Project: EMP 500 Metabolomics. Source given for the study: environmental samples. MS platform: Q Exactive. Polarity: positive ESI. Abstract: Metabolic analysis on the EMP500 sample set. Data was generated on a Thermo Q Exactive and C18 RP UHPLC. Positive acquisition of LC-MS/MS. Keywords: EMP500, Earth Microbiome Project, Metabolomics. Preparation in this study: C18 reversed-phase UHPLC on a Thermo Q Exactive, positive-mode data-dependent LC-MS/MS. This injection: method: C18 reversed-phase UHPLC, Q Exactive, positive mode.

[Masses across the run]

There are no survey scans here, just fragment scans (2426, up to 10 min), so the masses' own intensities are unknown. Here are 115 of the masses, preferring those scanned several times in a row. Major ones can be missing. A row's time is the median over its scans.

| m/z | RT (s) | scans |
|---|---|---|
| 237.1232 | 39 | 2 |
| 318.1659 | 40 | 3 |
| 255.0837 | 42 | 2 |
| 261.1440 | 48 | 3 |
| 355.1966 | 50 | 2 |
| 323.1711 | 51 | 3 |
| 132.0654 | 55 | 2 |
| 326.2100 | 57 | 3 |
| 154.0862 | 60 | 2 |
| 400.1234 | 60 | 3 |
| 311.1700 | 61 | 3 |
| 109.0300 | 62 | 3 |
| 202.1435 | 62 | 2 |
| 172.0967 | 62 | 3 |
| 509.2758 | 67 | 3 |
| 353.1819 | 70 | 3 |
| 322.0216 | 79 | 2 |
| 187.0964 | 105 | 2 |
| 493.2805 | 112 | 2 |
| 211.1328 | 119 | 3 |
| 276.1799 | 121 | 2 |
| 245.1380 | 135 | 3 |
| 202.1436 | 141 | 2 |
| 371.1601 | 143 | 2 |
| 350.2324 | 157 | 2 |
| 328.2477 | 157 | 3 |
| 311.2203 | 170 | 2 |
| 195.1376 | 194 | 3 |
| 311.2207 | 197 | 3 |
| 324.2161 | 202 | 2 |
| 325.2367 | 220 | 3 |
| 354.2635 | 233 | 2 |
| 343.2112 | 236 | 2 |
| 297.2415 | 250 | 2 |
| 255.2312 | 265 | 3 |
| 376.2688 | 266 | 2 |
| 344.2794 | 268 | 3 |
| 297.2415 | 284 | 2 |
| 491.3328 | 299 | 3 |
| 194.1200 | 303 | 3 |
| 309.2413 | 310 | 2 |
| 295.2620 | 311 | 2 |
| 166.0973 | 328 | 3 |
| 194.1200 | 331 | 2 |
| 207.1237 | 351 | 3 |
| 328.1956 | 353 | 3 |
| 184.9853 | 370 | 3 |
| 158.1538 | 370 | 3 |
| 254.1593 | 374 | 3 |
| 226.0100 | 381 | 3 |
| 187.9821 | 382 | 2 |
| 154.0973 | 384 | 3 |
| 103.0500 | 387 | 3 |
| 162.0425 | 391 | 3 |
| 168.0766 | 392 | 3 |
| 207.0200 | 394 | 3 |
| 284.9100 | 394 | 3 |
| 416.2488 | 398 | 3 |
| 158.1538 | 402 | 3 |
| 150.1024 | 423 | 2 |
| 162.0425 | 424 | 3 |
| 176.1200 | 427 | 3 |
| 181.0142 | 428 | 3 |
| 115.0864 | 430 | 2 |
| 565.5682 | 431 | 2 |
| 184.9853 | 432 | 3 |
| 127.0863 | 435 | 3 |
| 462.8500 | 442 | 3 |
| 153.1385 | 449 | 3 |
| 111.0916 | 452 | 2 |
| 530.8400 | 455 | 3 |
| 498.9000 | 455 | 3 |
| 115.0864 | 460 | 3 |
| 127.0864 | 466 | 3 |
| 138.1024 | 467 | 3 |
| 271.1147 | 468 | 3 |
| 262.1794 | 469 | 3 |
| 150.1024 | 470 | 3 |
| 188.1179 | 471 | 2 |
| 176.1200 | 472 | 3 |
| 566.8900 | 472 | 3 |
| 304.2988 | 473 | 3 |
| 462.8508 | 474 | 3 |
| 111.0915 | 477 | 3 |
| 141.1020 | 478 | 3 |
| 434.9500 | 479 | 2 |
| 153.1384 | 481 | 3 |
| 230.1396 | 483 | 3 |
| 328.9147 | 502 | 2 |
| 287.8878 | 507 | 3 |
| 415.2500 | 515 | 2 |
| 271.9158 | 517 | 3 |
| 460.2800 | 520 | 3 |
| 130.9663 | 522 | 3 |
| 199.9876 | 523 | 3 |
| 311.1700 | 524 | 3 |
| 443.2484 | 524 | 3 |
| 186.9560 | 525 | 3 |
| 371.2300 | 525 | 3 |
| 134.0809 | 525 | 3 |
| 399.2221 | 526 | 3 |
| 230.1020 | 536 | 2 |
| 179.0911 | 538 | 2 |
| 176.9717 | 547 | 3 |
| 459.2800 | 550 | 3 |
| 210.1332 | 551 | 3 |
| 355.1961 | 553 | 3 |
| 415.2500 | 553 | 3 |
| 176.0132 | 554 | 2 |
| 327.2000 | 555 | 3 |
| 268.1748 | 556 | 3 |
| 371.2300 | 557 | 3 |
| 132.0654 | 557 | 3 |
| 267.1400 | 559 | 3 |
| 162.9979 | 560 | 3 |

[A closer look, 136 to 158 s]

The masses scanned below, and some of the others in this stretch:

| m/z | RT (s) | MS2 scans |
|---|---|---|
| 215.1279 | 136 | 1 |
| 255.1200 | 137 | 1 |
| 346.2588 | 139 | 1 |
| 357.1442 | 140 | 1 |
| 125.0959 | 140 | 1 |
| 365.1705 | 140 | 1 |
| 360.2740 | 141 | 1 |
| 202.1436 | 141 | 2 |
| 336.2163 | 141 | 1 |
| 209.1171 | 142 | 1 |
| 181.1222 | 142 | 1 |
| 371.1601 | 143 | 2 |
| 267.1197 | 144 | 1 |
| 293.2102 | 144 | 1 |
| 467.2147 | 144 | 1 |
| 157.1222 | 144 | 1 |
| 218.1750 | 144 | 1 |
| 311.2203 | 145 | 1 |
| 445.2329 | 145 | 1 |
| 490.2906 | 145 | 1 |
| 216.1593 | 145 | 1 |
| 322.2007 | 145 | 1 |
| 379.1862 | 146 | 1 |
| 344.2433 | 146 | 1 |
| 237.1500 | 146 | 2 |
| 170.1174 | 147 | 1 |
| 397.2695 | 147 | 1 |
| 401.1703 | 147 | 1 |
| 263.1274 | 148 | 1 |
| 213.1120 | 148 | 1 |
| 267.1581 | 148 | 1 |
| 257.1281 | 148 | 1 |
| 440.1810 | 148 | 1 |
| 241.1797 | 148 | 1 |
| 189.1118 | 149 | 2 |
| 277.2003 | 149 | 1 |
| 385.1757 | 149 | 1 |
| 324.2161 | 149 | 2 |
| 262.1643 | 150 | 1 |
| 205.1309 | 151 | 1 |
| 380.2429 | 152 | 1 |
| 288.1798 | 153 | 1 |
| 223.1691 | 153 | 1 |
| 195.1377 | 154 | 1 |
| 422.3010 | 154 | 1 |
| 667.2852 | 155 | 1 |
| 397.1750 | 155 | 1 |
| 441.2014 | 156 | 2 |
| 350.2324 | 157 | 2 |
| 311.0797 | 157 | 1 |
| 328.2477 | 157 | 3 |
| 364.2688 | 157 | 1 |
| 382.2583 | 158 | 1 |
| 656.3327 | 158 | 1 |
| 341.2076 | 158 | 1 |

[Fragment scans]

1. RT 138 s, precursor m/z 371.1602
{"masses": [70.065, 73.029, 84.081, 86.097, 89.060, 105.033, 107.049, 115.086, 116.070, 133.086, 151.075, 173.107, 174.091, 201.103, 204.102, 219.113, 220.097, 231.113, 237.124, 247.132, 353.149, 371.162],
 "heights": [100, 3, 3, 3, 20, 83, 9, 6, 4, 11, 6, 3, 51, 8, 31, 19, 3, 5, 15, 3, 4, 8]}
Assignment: Ion C20H23N2O5+, likely [M+H]+ of C20H22N2O5; structure open. (p = 0.97).
Possible structures for C20H22N2O5 [M+H]+ (probability): O=C(Cc1ccc(O)cc1)NC(CCCNC(=O)c1ccccc1)C(=O)O (in silico) 0.15 | none of these 0.85
Peak formulas, by exact mass: 371.162 C20H23N2O5+ (precursor) | 237.124 C12H17N2O3+ | 231.113 C13H15N2O2+ | 219.113 C12H15N2O2+ | 204.102 C12H14NO2+ | 201.103 C12H13N2O+ | 174.091 C11H12NO+ | 151.075 C9H11O2+ | 115.086 C5H11N2O+ | 107.049 C7H7O+ | 105.033 C7H5O+ | 70.065 C4H8N+

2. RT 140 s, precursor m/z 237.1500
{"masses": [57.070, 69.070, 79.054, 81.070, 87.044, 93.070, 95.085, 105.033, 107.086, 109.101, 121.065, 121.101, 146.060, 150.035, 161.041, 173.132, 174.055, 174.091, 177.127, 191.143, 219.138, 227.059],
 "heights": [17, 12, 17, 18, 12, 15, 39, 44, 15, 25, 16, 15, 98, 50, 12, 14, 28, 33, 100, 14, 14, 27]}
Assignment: Fragments with one fitting formula: 173.132 C13H17+, 121.101 C9H13+, 109.101 C8H13+, 107.086 C8H11+, 95.085 C7H11+, 93.070 C7H9+, 87.044 C4H7O2+, 81.070 C6H9+, 79.054 C6H7+, 69.070 C5H9+, 57.070 C4H9+.

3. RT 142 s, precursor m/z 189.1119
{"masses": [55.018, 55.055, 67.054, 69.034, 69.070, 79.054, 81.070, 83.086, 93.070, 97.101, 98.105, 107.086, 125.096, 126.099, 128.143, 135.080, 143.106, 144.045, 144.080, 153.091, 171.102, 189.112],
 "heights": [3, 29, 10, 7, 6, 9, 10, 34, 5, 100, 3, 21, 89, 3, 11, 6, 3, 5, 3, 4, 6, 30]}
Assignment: [M+H]+, C9H16O4, O=C(O)CCCCCCCC(=O)O, Azelaic acid [level 2] Shorthand FA 9:1;O2. (Fatty Acyls).
Peak formulas, by exact mass: 189.112 C9H17O4+ (precursor) | 171.102 C9H15O3+ loss of H2O | 153.091 C9H13O2+ loss of 2 H2O | 143.106 C8H15O2+ loss of CH2O2 | 135.080 C9H11O+ loss of 3 H2O | 125.096 C8H13O+ loss of CH2O2 + H2O | 107.086 C8H11+ | 97.101 C7H13+ loss of C2H4O4 | 93.070 C7H9+ | 83.086 C6H11+ | 81.070 C6H9+ | 79.054 C6H7+ | 69.070 C5H9+ | 69.034 C4H5O+ | 67.054 C5H7+ | 55.055 C4H7+ | 55.018 C3H3O+

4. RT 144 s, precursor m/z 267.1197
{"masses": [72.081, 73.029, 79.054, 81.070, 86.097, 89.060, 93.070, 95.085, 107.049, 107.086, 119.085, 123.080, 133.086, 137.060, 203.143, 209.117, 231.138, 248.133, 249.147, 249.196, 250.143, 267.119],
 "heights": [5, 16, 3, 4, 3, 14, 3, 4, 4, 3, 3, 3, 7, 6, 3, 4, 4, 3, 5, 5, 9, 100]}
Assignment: Fragments with one fitting formula: 133.086 C6H13O3+, 107.086 C8H11+, 95.085 C7H11+, 93.070 C7H9+, 89.060 C4H9O2+, 81.070 C6H9+, 79.054 C6H7+, 73.029 C3H5O2+, 72.081 C4H10N+. Often a marker: 133.086 (polyethylene glycol unit), 89.060 (polyethylene glycol unit); isomers are possible.

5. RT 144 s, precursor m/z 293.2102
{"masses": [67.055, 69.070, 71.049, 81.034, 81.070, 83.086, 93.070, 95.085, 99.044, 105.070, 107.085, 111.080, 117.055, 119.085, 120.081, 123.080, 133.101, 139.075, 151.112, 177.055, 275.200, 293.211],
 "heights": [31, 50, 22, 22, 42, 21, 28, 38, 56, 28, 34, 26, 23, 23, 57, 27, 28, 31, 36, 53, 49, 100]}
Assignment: Losses from the precursor: H2O to 275.200. Fragments with one fitting formula: 133.101 C10H13+, 119.085 C9H11+, 117.055 C5H9O3+, 107.085 C8H11+, 105.070 C8H9+, 95.085 C7H11+, 93.070 C7H9+, 83.086 C6H11+, 81.070 C6H9+, 71.049 C4H7O+, 69.070 C5H9+, 67.055 C5H7+.

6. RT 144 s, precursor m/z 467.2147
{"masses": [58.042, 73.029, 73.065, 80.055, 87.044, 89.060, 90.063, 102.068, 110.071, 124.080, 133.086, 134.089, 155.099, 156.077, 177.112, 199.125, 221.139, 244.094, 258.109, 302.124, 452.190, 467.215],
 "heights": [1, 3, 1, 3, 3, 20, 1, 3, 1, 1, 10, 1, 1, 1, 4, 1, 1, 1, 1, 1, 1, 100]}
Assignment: Fragments with one fitting formula: 89.060 C4H9O2+, 87.044 C4H7O2+, 73.029 C3H5O2+. Often a marker: 89.060 (polyethylene glycol unit); isomers are possible.

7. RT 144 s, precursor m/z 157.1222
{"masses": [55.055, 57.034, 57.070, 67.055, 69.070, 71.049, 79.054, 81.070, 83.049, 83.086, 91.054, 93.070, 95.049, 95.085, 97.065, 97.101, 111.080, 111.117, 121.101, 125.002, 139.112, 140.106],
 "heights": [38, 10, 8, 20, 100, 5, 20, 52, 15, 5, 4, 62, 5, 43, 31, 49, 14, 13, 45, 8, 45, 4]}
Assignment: Tentatively Delta-nonalactone, CCCCC1CCCC(=O)O1 or a related isomer (C9H16O2, [M+H]+). (p = 0.50). Likely class: Lactones.
Possible structures for C9H16O2 [M+H]+ (probability): Delta-nonalactone, CCCCC1CCCC(=O)O1 0.28 | -Nonanolactone, CCCCCC1CCC(=O)O1 0.14 | 3-Methyl-4-octanolide, CCCCC1OC(=O)CC1C 0.05 | 4-Hydroxynonenal, CCCCCC(O)C=CC=O 0.03 | none of these 0.50
Peak formulas, by exact mass: 139.112 C9H15O+ loss of H2O | 121.101 C9H13+ loss of 2 H2O | 111.117 C8H15+ loss of CH2O2 | 111.080 C7H11O+ loss of C2H6O | 97.101 C7H13+ loss of C2H4O2 | 97.065 C6H9O+ loss of C3H8O | 95.085 C7H11+ loss of C2H6O2 | 95.049 C6H7O+ | 93.070 C7H9+ | 91.054 C7H7+ | 83.086 C6H11+ loss of C3H6O2 | 83.049 C5H7O+ loss of C4H10O | 81.070 C6H9+ loss of C3H8O2 | 79.054 C6H7+ | 71.049 C4H7O+ loss of C5H10O | 69.070 C5H9+ loss of C4H8O2 | 67.055 C5H7+ loss of C4H10O2 | 57.070 C4H9+ | 57.034 C3H5O+ | 55.055 C4H7+

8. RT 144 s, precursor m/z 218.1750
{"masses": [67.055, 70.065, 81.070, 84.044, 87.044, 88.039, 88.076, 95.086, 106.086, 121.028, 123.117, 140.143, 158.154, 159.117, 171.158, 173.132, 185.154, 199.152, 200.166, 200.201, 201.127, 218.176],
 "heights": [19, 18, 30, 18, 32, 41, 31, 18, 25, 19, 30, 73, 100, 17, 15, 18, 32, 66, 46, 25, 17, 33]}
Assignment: Composition C11H24NO3+; not identified further. (p = 0.99).
Peak formulas, by exact mass: 218.176 C11H24NO3+ (precursor) | 158.154 C9H20NO+ loss of C2H4O2 | 140.143 C9H18N+ loss of C2H6O3 | 123.117 C9H15+ | 106.086 C4H12NO2+ | 95.086 C7H11+ | 88.076 C4H10NO+ | 88.039 C3H6NO2+ | 87.044 C4H7O2+ | 84.044 C4H6NO+ | 81.070 C6H9+ | 70.065 C4H8N+ | 67.055 C5H7+

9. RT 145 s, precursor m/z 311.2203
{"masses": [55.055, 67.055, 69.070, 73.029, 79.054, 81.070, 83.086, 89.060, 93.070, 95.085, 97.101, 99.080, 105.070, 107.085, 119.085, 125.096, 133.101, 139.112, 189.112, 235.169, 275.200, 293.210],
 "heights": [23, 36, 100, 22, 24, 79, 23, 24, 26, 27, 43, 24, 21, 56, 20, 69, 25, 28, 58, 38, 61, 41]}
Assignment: Composition C18H31O4+; not identified further. (p = 1.00).
Peak formulas, by exact mass: 293.210 C18H29O3+ loss of H2O | 275.200 C18H27O2+ loss of 2 H2O | 235.169 C15H23O2+ loss of C3H8O2 | 189.112 C9H17O4+ | 139.112 C9H15O+ | 133.101 C10H13+ | 125.096 C8H13O+ | 119.085 C9H11+ | 107.085 C8H11+ | 105.070 C8H9+ | 99.080 C6H11O+ | 97.101 C7H13+ | 95.085 C7H11+ | 93.070 C7H9+ | 83.086 C6H11+ | 81.070 C6H9+ | 79.054 C6H7+ | 73.029 C3H5O2+ | 69.070 C5H9+ | 67.055 C5H7+ | 55.055 C4H7+

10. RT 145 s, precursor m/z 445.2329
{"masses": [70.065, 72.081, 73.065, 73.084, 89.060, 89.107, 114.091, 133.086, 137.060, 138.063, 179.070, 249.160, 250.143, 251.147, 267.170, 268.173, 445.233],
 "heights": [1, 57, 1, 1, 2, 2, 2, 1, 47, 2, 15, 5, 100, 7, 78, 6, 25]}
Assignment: Tentatively JBIR-94, COc1cc(CCC(=O)NCCCCNC(=O)CCc2ccc(O)c(OC)c2)ccc1O (C24H32N2O6, [M+H]+). (p = 0.70). Likely class: Phenols.
Possible structures for C24H32N2O6 [M+H]+ (probability): JBIR-94, COc1cc(CCC(=O)NCCCCNC(=O)CCc2ccc(O)c(OC)c2)ccc1O 0.70 | none of these 0.30
Peak formulas, by exact mass: 445.233 C24H33N2O6+ (precursor) | 267.170 C14H23N2O3+ | 250.143 C14H20NO3+ | 249.160 C14H21N2O2+ | 179.070 C10H11O3+ | 137.060 C8H9O2+ | 72.081 C4H10N+

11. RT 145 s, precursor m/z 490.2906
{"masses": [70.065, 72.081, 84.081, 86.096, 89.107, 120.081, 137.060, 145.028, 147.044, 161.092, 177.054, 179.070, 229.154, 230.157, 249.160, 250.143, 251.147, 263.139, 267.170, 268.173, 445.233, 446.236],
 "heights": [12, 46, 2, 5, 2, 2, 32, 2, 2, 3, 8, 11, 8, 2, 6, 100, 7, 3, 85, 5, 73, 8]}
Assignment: Ion formula probably C26H40N3O6+. (p = 0.55).
Peak formulas, by exact mass: 445.233 C24H33N2O6+ loss of C2H7N | 267.170 C14H23N2O3+ | 250.143 C14H20NO3+ | 249.160 C14H21N2O2+ | 229.154 C11H21N2O3+ | 179.070 C10H11O3+ | 177.054 C10H9O3+ | 137.060 C8H9O2+ | 86.096 C5H12N+ | 72.081 C4H10N+ | 70.065 C4H8N+

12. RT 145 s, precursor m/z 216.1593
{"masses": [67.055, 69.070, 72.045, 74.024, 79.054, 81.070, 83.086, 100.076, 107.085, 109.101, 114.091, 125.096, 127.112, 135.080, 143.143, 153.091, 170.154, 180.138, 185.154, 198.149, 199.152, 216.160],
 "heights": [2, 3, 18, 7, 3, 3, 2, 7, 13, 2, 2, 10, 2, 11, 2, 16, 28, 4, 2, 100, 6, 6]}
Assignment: Ion C11H22NO3+, likely [M+H]+ of C11H21NO3; structure open. (p = 0.98). Likely class: Fatty Acyls.
Possible structures for C11H21NO3 [M+H]+ (probability): CN(C)C(=O)CCCCCCCC(=O)O (in silico) 0.22 | none of these 0.78
Peak formulas, by exact mass: 216.160 C11H22NO3+ (precursor) | 198.149 C11H20NO2+ loss of H2O | 170.154 C10H20NO+ loss of CH2O2 | 153.091 C9H13O2+ | 135.080 C9H11O+ | 125.096 C8H13O+ loss of C3H9NO2 | 107.085 C8H11+ | 100.076 C5H10NO+ | 74.024 C2H4NO2+ | 72.045 C3H6NO+

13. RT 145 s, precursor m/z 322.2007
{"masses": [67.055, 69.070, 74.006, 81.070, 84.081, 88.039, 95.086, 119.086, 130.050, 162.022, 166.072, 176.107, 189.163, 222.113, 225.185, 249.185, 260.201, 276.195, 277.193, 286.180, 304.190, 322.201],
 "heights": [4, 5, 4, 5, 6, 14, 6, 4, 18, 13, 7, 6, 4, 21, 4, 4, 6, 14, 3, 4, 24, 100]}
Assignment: Composition C18H28NO4+; not identified further. (p = 0.97).
Peak formulas, by exact mass: 322.201 C18H28NO4+ (precursor) | 304.190 C18H26NO3+ loss of H2O | 286.180 C18H24NO2+ loss of 2 H2O | 276.195 C17H26NO2+ loss of CH2O2 | 260.201 C17H26NO+ loss of CH2O3 | 249.185 C16H25O2+ loss of C2H3NO2 | 225.185 C14H25O2+ loss of C4H3NO2 | 222.113 C12H16NO3+ | 189.163 C14H21+ | 176.107 C11H14NO+ | 130.050 C5H8NO3+ | 119.086 C9H11+ | 95.086 C7H11+ | 88.039 C3H6NO2+ | 84.081 C5H10N+ | 81.070 C6H9+ | 69.070 C5H9+ | 67.055 C5H7+

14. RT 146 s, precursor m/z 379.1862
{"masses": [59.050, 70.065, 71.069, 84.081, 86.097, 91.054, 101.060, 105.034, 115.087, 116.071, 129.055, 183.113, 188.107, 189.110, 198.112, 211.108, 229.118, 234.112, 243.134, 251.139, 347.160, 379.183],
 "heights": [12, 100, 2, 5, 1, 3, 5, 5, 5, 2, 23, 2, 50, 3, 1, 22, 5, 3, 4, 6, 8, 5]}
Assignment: Ranked ion formulas (unconfirmed): C19H27N2O6+, score 0.66. Top candidate: [M+H]+ of C19H26N2O6. Under C19H27N2O6+: assigned product ions: 347.160 C18H23N2O5+, 251.139 C13H19N2O3+, 229.118 C10H17N2O4+, 211.108 C10H15N2O3+, 188.107 C12H14NO+, 129.055 C6H9O3+, 115.087 C5H11N2O+, 105.034 C7H5O+, 101.060 C5H9O2+, 84.081 C5H10N+, 70.065 C4H8N+, 59.050 C3H7O+.

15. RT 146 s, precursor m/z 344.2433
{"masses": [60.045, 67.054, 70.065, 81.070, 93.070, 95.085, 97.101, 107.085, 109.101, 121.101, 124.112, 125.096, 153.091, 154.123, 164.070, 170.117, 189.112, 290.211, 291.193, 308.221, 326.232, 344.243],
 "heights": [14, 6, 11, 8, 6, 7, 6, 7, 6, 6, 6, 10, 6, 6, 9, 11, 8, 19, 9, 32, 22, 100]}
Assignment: Composition C18H34NO5+; not identified further. (p = 0.99).
Peak formulas, by exact mass: 344.243 C18H34NO5+ (precursor) | 326.232 C18H32NO4+ loss of H2O | 308.221 C18H30NO3+ loss of 2 H2O | 290.211 C18H28NO2+ loss of 3 H2O | 189.112 C9H17O4+ | 170.117 C9H16NO2+ | 164.070 C9H10NO2+ | 154.123 C9H16NO+ | 153.091 C9H13O2+ | 125.096 C8H13O+ | 124.112 C8H14N+ | 121.101 C9H13+ | 109.101 C8H13+ | 107.085 C8H11+ | 97.101 C7H13+ | 95.085 C7H11+ | 93.070 C7H9+ | 81.070 C6H9+ | 70.065 C4H8N+ | 67.054 C5H7+ | 60.045 C2H6NO+

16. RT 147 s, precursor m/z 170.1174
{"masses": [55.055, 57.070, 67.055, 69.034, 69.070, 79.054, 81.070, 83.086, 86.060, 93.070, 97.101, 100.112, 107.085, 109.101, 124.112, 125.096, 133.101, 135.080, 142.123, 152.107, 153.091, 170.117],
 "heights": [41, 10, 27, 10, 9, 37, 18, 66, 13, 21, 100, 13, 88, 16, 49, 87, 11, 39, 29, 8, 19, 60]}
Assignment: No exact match. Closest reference: Azelaic acid, O=C(O)CCCCCCCC(=O)O ([M+H-H2O]+ 171.1016), shifted by -0.9840 (+HN -O). That gives C9H16NO2+. The link is tentative.
Peak formulas, by exact mass: 170.117 C9H16NO2+ (precursor) | 153.091 C9H13O2+ loss of NH3 | 152.107 C9H14NO+ loss of H2O | 135.080 C9H11O+ loss of H2O + NH3 | 125.096 C8H13O+ loss of CH3NO | 124.112 C8H14N+ loss of CH2O2 | 107.085 C8H11+ loss of CH5NO2 | 100.112 C6H14N+ loss of C3H2O2 | 97.101 C7H13+ loss of C2H3NO2 | 93.070 C7H9+ loss of C2H7NO2 | 83.086 C6H11+ loss of C3H5NO2 | 81.070 C6H9+ loss of C3H7NO2 | 79.054 C6H7+ loss of C3H9NO2 | 69.070 C5H9+ | 69.034 C4H5O+ | 67.055 C5H7+ | 55.055 C4H7+

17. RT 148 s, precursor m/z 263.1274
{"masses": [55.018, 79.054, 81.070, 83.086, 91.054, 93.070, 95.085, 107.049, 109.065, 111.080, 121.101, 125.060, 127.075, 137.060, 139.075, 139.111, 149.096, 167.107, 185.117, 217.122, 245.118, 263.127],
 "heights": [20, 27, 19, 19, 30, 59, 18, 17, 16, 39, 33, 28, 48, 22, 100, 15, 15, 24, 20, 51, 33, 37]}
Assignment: Composition C15H19O4+; not identified further. (p = 1.00).
Peak formulas, by exact mass: 263.127 C15H19O4+ (precursor) | 245.118 C15H17O3+ loss of H2O | 217.122 C14H17O2+ loss of CH2O2 | 167.107 C10H15O2+ loss of C5H4O2 | 149.096 C10H13O+ | 139.111 C9H15O+ | 139.075 C8H11O2+ | 137.060 C8H9O2+ | 127.075 C7H11O2+ | 125.060 C7H9O2+ | 121.101 C9H13+ | 111.080 C7H11O+ | 109.065 C7H9O+ | 107.049 C7H7O+ | 95.085 C7H11+ | 93.070 C7H9+ | 91.054 C7H7+ | 83.086 C6H11+ | 81.070 C6H9+ | 79.054 C6H7+ | 55.018 C3H3O+

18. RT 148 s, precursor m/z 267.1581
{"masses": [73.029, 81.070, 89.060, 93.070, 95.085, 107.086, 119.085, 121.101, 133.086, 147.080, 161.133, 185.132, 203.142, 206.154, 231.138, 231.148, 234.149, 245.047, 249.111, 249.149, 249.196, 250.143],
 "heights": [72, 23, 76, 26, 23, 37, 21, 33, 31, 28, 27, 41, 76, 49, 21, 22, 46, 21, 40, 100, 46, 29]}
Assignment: Ion C15H23O4+, likely [M+H]+ of C15H22O4; structure open. (p = 0.91).
Peak formulas, by exact mass: 249.149 C15H21O3+ loss of H2O | 231.138 C15H19O2+ loss of 2 H2O | 203.142 C14H19O+ loss of CH2O2 + H2O | 185.132 C14H17+ | 161.133 C12H17+ | 147.080 C10H11O+ | 121.101 C9H13+ | 119.085 C9H11+ | 107.086 C8H11+ | 95.085 C7H11+ | 93.070 C7H9+ | 81.070 C6H9+ | 73.029 C3H5O2+

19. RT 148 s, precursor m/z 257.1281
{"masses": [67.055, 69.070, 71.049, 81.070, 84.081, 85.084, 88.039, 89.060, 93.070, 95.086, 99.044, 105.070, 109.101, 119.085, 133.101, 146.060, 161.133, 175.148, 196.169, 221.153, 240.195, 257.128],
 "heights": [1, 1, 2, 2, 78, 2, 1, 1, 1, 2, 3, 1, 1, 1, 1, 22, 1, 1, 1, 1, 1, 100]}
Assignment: Composition C15H17N2O2+; not identified further. (p = 0.99).
Peak formulas, by exact mass: 257.128 C15H17N2O2+ (precursor) | 146.060 C9H8NO+ | 84.081 C5H10N+

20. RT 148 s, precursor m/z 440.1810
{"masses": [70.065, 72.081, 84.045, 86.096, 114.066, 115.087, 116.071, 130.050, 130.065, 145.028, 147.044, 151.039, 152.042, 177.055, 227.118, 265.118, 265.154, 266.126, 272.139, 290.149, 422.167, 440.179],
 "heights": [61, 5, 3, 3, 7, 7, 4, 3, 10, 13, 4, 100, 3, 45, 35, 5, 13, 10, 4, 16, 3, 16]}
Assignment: Ion C23H26N3O6+, likely [M+H]+ of C23H25N3O6; structure open. (p = 0.82).
Peak formulas, by exact mass: 440.179 C23H26N3O6+ (precursor) | 290.149 C15H20N3O3+ | 272.139 C15H18N3O2+ | 265.154 C14H21N2O3+ | 265.118 C13H17N2O4+ | 227.118 C14H15N2O+ | 177.055 C10H9O3+ | 151.039 C8H7O3+ | 145.028 C9H5O2+ | 130.065 C9H8N+ | 115.087 C5H11N2O+ | 114.066 C4H8N3O+ | 72.081 C4H10N+ | 70.065 C4H8N+

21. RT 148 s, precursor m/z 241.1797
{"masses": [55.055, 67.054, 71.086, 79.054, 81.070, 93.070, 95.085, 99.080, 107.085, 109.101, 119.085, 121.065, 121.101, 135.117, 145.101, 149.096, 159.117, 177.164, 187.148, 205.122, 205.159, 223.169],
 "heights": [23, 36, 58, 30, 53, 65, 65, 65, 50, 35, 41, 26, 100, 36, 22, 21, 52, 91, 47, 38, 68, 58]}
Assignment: Composition C14H25O3+; not identified further. (p = 0.99).
Peak formulas, by exact mass: 223.169 C14H23O2+ loss of H2O | 205.159 C14H21O+ loss of 2 H2O | 187.148 C14H19+ loss of 3 H2O | 177.164 C13H21+ loss of CH2O2 + H2O | 159.117 C12H15+ | 145.101 C11H13+ | 135.117 C10H15+ | 121.101 C9H13+ | 121.065 C8H9O+ | 119.085 C9H11+ | 109.101 C8H13+ | 107.085 C8H11+ | 99.080 C6H11O+ | 95.085 C7H11+ | 93.070 C7H9+ | 81.070 C6H9+ | 79.054 C6H7+ | 71.086 C5H11+ | 67.054 C5H7+ | 55.055 C4H7+

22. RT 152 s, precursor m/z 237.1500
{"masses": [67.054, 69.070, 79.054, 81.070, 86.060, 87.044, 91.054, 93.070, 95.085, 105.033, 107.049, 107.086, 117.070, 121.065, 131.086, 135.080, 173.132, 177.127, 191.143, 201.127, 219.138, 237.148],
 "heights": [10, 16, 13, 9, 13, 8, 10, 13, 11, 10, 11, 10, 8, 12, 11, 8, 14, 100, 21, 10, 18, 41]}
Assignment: Composition C14H21O3+; not identified further. (p = 1.00).
Peak formulas, by exact mass: 237.148 C14H21O3+ (precursor) | 219.138 C14H19O2+ loss of H2O | 201.127 C14H17O+ loss of 2 H2O | 191.143 C13H19O+ loss of CH2O2 | 177.127 C12H17O+ loss of C2H4O2 | 173.132 C13H17+ loss of CH2O2 + H2O | 135.080 C9H11O+ | 131.086 C10H11+ | 121.065 C8H9O+ | 117.070 C9H9+ | 107.086 C8H11+ | 107.049 C7H7O+ | 105.033 C7H5O+ | 95.085 C7H11+ | 93.070 C7H9+ | 91.054 C7H7+ | 87.044 C4H7O2+ | 81.070 C6H9+ | 79.054 C6H7+ | 69.070 C5H9+ | 67.054 C5H7+

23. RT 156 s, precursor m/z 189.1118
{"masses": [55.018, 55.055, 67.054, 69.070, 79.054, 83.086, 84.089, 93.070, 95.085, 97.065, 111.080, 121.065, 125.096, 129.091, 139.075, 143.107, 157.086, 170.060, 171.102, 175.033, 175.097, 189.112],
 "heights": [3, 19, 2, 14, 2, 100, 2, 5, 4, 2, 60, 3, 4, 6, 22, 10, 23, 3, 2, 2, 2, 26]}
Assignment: Composition C9H17O4+; not identified further. (p = 1.00).
Peak formulas, by exact mass: 189.112 C9H17O4+ (precursor) | 157.086 C8H13O3+ loss of CH4O | 143.107 C8H15O2+ loss of CH2O2 | 139.075 C8H11O2+ | 129.091 C7H13O2+ loss of C2H4O2 | 111.080 C7H11O+ loss of C2H6O3 | 93.070 C7H9+ | 83.086 C6H11+ | 69.070 C5H9+ | 55.055 C4H7+

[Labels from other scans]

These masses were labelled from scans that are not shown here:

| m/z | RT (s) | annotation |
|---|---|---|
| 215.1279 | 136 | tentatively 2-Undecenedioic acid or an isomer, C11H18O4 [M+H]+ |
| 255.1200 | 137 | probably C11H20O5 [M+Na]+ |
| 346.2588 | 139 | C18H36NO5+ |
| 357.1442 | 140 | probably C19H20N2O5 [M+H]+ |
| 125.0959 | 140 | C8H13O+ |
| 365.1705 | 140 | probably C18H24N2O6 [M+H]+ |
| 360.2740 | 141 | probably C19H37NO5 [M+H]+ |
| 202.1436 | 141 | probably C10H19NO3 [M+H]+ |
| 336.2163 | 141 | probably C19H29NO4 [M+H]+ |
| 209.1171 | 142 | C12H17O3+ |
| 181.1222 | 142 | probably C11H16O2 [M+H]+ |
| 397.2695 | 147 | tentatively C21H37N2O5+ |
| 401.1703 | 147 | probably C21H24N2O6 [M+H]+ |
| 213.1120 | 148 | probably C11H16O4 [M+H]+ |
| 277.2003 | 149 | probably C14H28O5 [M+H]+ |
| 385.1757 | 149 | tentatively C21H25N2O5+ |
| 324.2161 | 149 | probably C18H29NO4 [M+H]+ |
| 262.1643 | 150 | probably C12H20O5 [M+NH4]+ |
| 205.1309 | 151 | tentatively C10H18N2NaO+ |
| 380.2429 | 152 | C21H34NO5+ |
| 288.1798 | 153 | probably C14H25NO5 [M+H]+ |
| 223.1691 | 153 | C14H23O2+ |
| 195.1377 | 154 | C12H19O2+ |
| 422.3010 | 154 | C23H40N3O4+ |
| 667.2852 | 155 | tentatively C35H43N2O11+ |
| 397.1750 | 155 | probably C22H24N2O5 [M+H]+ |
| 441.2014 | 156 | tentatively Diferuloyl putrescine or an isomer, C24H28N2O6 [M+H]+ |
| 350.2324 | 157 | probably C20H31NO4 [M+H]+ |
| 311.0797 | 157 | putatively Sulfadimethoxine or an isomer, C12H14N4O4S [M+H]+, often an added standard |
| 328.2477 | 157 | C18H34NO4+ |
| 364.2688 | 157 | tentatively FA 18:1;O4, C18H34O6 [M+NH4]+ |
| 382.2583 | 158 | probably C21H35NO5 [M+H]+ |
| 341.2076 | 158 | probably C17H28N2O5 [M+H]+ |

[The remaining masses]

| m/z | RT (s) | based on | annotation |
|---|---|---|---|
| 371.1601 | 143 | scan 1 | probably C20H22N2O5 [M+H]+ |
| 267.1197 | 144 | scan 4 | unknown |
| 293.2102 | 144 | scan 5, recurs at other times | unknown (perhaps background, or a peak's tail) |
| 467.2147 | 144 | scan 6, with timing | probably [M+Na]+ of the molecule that gives 445.2329 (tentatively JBIR-94) |
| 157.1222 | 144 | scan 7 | tentatively Delta-nonalactone or an isomer, C9H16O2 [M+H]+ |
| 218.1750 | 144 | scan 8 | C11H24NO3+ |
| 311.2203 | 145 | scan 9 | C18H31O4+ |
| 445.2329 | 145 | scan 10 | tentatively JBIR-94, C24H32N2O6 [M+H]+ |
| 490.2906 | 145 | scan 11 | tentatively C26H40N3O6+ |
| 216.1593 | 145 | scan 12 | probably C11H21NO3 [M+H]+ |
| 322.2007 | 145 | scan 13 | C18H28NO4+ |
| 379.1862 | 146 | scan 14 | unknown |
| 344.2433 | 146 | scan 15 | C18H34NO5+ |
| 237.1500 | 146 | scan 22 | C14H21O3+ |
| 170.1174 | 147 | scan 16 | C9H16NO2+ |
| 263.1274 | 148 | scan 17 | C15H19O4+ |
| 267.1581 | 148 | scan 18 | probably C15H22O4 [M+H]+ |
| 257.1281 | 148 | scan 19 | C15H17N2O2+ |
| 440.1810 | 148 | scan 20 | probably C23H25N3O6 [M+H]+ |
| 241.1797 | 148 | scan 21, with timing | probably [M+H-2H2O]+ of the molecule that gives 277.2003 (C14H28O5) |
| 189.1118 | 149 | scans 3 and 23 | putatively Azelaic acid, C9H16O4 [M+H]+ |
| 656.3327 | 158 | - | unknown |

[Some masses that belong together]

- At 145 s, 2 masses probably come from one molecule, tentatively JBIR-94 (C24H32N2O6): 445.2329 [M+H]+ and 467.2147 [M+Na]+.
- At 149 s, 2 masses probably come from one molecule, C14H28O5: 277.2003 [M+H]+ and 241.1797 [M+H-2H2O]+.